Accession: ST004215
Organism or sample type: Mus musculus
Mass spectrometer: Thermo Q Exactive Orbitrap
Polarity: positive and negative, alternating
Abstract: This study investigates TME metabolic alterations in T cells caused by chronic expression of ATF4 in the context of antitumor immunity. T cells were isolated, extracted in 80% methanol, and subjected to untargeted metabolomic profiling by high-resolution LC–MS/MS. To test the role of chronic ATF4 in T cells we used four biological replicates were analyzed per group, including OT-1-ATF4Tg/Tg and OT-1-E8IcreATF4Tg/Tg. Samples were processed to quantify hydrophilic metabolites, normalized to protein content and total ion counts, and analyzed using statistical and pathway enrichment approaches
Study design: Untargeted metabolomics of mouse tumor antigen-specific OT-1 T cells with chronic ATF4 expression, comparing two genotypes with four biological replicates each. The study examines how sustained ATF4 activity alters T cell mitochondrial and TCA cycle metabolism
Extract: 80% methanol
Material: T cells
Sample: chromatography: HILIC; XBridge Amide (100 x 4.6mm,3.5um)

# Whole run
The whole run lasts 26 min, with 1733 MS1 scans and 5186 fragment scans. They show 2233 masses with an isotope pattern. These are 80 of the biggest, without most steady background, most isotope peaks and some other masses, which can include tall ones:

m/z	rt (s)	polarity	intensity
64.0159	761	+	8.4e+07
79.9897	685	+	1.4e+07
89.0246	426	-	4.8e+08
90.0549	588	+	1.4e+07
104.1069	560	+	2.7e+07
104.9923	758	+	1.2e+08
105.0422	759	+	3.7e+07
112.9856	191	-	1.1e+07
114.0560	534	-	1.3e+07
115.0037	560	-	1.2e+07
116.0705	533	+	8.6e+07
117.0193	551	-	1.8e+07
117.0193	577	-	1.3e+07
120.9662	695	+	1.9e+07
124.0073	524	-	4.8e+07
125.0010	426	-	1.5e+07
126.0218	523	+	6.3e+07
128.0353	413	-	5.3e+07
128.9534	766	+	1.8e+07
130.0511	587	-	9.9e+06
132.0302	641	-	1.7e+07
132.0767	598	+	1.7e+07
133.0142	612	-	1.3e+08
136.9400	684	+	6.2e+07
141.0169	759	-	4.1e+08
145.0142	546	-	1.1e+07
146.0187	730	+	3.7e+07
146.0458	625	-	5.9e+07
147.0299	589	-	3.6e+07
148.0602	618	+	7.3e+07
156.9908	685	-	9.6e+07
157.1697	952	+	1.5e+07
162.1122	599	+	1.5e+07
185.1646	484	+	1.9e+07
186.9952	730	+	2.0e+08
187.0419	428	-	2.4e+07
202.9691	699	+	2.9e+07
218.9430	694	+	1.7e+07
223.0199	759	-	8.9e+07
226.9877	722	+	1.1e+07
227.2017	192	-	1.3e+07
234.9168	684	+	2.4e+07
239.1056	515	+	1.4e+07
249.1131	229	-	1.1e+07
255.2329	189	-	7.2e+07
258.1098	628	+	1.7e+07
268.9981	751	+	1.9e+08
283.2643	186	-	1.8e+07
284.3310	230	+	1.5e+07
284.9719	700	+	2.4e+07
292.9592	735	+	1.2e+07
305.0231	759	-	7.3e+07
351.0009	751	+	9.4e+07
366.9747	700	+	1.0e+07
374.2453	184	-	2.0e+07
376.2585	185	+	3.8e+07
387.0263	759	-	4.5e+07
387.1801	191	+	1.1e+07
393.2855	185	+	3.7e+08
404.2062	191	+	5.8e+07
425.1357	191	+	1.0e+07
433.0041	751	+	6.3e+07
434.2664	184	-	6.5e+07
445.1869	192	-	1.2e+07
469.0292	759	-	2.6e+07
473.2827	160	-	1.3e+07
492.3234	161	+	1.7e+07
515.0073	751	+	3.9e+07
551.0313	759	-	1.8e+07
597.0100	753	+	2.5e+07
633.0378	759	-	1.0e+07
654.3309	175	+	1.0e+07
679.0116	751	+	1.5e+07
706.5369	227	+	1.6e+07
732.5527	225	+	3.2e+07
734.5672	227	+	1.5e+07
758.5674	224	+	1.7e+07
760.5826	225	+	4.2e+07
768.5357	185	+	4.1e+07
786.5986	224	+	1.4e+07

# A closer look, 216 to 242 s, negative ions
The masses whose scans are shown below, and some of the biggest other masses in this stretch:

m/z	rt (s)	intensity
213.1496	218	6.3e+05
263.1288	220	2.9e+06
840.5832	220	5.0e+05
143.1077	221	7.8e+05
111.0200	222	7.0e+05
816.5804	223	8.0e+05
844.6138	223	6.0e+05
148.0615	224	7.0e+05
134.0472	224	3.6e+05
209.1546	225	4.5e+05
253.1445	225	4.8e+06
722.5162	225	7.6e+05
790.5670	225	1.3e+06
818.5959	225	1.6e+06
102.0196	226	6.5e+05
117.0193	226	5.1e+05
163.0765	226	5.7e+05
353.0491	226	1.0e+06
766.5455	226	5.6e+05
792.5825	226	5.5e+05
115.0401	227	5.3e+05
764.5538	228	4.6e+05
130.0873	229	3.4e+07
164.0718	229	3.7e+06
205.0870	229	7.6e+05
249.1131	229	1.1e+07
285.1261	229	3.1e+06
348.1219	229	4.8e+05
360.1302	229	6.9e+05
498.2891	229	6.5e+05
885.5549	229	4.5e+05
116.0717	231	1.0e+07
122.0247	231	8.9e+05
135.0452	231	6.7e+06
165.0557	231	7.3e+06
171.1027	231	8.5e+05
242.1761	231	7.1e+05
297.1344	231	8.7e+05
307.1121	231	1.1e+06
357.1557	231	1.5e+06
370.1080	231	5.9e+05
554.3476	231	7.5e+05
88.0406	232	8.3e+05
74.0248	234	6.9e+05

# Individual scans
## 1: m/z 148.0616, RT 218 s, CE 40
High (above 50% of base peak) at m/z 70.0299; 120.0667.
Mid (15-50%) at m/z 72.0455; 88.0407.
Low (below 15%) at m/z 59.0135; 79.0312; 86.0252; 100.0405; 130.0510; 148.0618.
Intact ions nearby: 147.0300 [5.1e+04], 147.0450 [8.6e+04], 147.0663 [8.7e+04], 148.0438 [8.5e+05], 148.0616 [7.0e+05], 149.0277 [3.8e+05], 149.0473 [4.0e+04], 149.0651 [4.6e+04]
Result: The ion is C5H10NO4-.
Peaks: 59.0135: C2H3O2- (loss of C3H7NO2) | 70.0299: C3H4NO- (loss of C2H6O3) | 72.0455: C3H6NO- (loss of C2H4O3) | 86.0252: C3H4NO2- (loss of C2H6O2) | 88.0407: C3H6NO2- (loss of C2H4O2) | 100.0405: C4H6NO2- (loss of CH4O2) | 120.0667: C4H10NO3- (loss of CO) | 130.0510: C5H8NO3- (loss of H2O) | 148.0618: C5H10NO4- precursor

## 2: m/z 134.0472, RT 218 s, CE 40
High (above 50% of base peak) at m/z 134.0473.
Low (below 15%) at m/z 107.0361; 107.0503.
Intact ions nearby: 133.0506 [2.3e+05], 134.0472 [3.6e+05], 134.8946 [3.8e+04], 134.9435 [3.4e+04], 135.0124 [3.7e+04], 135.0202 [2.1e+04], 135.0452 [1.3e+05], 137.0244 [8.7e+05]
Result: The ion is C5H4N5-.
Peaks: 107.0361: C4H3N4- (loss of HCN) | 134.0473: C5H4N5- precursor

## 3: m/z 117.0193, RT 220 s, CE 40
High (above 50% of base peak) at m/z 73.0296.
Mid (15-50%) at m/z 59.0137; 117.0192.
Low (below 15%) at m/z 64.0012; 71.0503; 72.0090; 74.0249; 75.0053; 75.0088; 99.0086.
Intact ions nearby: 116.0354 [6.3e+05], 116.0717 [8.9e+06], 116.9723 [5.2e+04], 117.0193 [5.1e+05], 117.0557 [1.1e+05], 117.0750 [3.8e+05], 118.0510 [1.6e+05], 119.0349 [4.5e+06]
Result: The ion is C4H5O4-.
Peaks: 59.0137: C2H3O2- (loss of C2H2O2) | 73.0296: C3H5O2- (loss of CO2) | 75.0088: C2H3O3- (loss of C2H2O) | 99.0086: C4H3O3- (loss of H2O) | 117.0192: C4H5O4- precursor

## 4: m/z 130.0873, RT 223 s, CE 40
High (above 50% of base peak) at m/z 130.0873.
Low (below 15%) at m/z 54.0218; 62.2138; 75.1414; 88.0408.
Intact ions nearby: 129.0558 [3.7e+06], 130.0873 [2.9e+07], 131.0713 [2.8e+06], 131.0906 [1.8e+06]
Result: The ion is C6H12NO2-. This scan alone may not settle the call.

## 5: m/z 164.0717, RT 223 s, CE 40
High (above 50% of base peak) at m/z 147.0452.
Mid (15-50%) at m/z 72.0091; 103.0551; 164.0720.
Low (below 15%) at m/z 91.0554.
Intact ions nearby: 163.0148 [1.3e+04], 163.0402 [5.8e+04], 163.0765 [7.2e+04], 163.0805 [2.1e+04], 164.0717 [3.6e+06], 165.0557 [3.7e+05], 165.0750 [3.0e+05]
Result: Phenylalanine, NC(Cc1ccccc1)C(=O)O or a close isomer (C9H11NO2, [M-H]-). Likely class: Carboxylic acids and derivatives.
Structure candidates for C9H11NO2 [M-H]-, most likely first: Phenylalanine, NC(Cc1ccccc1)C(=O)O, p=0.48 | something else, p=0.52
Peaks: 72.0091: C2H2NO2- (loss of C7H8) | 91.0554: C7H7- (loss of C2H3NO2) | 103.0551: C8H7- (loss of CH3NO2) | 147.0452: C9H7O2- (loss of NH3) | 164.0720: C9H10NO2- precursor

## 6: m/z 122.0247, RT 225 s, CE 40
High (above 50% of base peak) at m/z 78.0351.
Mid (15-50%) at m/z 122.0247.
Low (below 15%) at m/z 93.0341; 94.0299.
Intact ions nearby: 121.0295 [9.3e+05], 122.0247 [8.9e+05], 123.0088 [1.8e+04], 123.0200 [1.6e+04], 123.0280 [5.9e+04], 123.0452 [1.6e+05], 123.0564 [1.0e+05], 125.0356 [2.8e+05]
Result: C6H4NO2-; most likely C6H5NO2 as [M-H]-. No structure assigned.
Structure candidates for C6H5NO2 [M-H]-, most likely first: nicotinic acid, O=C(O)c1cccnc1, p=0.18 | Isonicotinic acid, O=C(O)c1ccncc1, p=0.06 | 3,4-didehydro-1,2-dihydropyridine-6-carboxylic acid, O=C(O)C1=CC#CCN1, p=0.04 | something else, p=0.72
Peaks: 78.0351: C5H4N- (loss of CO2) | 94.0299: C5H4NO- (loss of CO) | 122.0247: C6H4NO2- precursor

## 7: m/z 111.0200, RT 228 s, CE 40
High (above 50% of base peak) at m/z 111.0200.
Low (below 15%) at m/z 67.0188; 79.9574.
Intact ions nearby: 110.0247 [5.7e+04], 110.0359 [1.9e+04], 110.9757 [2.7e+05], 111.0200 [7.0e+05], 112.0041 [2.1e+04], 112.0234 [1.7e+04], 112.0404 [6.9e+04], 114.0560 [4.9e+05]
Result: The ion is C4H3N2O2-.

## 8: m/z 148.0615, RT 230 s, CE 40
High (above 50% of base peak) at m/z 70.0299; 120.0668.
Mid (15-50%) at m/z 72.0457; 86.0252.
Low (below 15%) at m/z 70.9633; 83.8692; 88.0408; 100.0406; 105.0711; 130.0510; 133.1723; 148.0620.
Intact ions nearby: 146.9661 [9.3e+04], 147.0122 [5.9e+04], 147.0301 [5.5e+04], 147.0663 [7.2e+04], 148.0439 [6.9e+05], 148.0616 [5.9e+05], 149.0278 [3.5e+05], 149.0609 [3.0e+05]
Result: The ion is C5H10NO4-.
Peaks: 70.0299: C3H4NO- (loss of C2H6O3) | 72.0457: C3H6NO- (loss of C2H4O3) | 86.0252: C3H4NO2- (loss of C2H6O2) | 88.0408: C3H6NO2- (loss of C2H4O2) | 100.0406: C4H6NO2- (loss of CH4O2) | 120.0668: C4H10NO3- (loss of CO) | 130.0510: C5H8NO3- (loss of H2O) | 148.0620: C5H10NO4- precursor

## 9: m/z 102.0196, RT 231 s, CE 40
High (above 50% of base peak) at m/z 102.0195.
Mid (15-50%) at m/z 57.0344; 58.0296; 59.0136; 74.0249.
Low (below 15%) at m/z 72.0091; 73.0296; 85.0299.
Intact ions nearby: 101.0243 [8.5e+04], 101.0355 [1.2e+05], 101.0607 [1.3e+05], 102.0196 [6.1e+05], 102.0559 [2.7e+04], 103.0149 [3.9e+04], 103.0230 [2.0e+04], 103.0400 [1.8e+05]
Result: Tentatively N-formylglycine, O=CNCC(=O)O (C3H5NO3, [M-H]-). Likely class: Carboxylic acids and derivatives.
Structure candidates for C3H5NO3 [M-H]-, most likely first: N-formylglycine, O=CNCC(=O)O, p=0.70 | something else, p=0.30
Peaks: 58.0296: C2H4NO- (loss of CO2) | 59.0136: C2H3O2- (loss of HNCO) | 72.0091: C2H2NO2- (loss of CH2O) | 74.0249: C2H4NO2- (loss of CO) | 102.0195: C3H4NO3- precursor

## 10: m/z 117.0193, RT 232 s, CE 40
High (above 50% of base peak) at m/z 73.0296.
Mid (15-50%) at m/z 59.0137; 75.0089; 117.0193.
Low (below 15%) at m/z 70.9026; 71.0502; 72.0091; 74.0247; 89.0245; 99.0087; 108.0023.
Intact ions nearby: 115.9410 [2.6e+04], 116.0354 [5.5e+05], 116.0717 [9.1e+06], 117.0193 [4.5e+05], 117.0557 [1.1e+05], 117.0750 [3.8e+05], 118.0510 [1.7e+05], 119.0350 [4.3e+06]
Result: The ion is C4H5O4-.
Peaks: 59.0137: C2H3O2- (loss of C2H2O2) | 73.0296: C3H5O2- (loss of CO2) | 75.0089: C2H3O3- (loss of C2H2O) | 99.0087: C4H3O3- (loss of H2O) | 117.0193: C4H5O4- precursor

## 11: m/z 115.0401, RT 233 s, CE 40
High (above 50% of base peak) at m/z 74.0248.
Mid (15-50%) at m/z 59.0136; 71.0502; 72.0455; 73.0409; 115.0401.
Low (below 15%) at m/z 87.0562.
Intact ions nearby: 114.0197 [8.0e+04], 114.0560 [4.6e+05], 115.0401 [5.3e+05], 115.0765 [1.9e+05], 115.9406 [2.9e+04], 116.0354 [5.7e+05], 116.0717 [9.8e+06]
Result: C5H7O3-; most likely C5H8O3 as [M-H]-. No structure assigned.

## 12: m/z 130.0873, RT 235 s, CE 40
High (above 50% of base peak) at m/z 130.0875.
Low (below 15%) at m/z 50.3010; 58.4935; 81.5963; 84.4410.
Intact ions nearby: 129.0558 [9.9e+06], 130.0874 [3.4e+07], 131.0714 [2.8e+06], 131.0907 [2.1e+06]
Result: The ion is C6H12NO2-. This scan alone may not settle the call.

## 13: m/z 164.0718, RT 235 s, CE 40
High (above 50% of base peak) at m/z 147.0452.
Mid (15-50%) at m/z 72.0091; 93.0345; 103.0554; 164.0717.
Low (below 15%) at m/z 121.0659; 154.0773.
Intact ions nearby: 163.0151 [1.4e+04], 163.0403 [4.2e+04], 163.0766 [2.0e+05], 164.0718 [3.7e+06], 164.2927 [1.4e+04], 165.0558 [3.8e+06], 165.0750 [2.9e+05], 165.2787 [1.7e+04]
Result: Phenylalanine, NC(Cc1ccccc1)C(=O)O or a close isomer (C9H11NO2, [M-H]-). Likely class: Carboxylic acids and derivatives.
Structure candidates for C9H11NO2 [M-H]-, most likely first: Phenylalanine, NC(Cc1ccccc1)C(=O)O, p=0.46 | something else, p=0.54
Peaks: 72.0091: C2H2NO2- (loss of C7H8) | 93.0345: C6H5O- (loss of C3H5NO) | 103.0554: C8H7- (loss of CH3NO2) | 121.0659: C8H9O- (loss of HNCO) | 147.0452: C9H7O2- (loss of NH3) | 164.0717: C9H10NO2- precursor

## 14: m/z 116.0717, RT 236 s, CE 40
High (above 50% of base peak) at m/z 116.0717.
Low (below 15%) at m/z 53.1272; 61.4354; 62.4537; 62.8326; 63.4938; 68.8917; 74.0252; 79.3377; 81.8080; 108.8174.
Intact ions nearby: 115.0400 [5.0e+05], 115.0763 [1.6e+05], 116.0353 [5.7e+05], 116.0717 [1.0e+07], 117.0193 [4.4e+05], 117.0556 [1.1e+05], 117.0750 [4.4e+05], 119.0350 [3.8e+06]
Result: The ion is C5H10NO2-. This scan alone may not settle the call.

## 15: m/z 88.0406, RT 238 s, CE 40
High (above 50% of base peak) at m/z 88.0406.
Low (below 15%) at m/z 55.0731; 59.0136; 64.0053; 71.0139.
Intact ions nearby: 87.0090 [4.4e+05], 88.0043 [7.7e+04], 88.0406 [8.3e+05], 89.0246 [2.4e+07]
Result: C3H6NO2-; most likely C3H7NO2 as [M-H]-. No structure assigned.
Structure candidates for C3H7NO2 [M-H]-, most likely first: beta-Alanine, NCCC(=O)O, p=0.17 | Alanine, CC(N)C(=O)O, p=0.17 | Lactamide, CC(O)C(N)=O, p=0.04 | something else, p=0.62
Peaks: 59.0136: C2H3O2- (loss of CH3N) | 71.0139: C3H3O2- (loss of NH3) | 88.0406: C3H6NO2- precursor

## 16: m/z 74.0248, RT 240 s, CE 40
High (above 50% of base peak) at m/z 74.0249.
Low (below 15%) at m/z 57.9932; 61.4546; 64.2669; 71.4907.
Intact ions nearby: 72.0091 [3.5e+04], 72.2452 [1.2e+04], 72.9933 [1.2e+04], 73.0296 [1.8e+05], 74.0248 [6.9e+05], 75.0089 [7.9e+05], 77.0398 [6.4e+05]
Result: Tentatively Acetohydroxamic acid, CC(=O)NO (C2H5NO2, [M-H]-). Likely class: Carboxylic acids and derivatives. This scan alone may not settle the call.
Structure candidates for C2H5NO2 [M-H]-, most likely first: Acetohydroxamic acid, CC(=O)NO, p=0.69 | something else, p=0.31
Peaks: 57.9932: CNO2- (loss of CH4) | 74.0249: C2H4NO2- precursor

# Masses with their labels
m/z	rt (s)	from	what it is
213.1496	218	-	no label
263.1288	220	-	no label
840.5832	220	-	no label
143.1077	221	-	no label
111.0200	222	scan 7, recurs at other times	probably C4H3N2O2- (perhaps background, or a peak's tail)
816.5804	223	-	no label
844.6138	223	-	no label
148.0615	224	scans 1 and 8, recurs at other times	C5H10NO4- (perhaps background, or a peak's tail)
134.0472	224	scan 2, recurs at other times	C5H4N5- (perhaps background, or a peak's tail)
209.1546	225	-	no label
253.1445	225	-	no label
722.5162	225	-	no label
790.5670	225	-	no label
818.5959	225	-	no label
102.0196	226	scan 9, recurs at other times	tentatively N-formylglycine, C3H5NO3 [M-H]- (perhaps background, or a peak's tail)
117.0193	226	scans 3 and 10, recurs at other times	C4H5O4- (perhaps background, or a peak's tail)
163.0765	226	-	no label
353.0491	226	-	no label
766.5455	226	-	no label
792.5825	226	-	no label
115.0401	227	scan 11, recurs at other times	probably C5H8O3 [M-H]- (perhaps background, or a peak's tail)
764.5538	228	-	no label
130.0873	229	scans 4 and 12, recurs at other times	probably C6H12NO2- (perhaps background, or a peak's tail)
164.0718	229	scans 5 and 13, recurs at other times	Phenylalanine or an isomer, C9H11NO2 [M-H]- (perhaps background, or a peak's tail)
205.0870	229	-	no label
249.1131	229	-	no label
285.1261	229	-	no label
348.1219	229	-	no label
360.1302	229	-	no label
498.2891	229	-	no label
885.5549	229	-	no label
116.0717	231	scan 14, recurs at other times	probably C5H10NO2- (perhaps background, or a peak's tail)
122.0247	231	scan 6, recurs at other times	probably C6H5NO2 [M-H]- (perhaps background, or a peak's tail)
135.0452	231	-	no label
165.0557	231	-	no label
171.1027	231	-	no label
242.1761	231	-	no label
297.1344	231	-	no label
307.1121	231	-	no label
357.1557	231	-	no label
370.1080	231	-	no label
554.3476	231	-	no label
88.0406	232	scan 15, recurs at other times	probably C3H7NO2 [M-H]- (perhaps background, or a peak's tail)
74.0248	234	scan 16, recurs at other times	tentatively Acetohydroxamic acid, C2H5NO2 [M-H]- (perhaps background, or a peak's tail)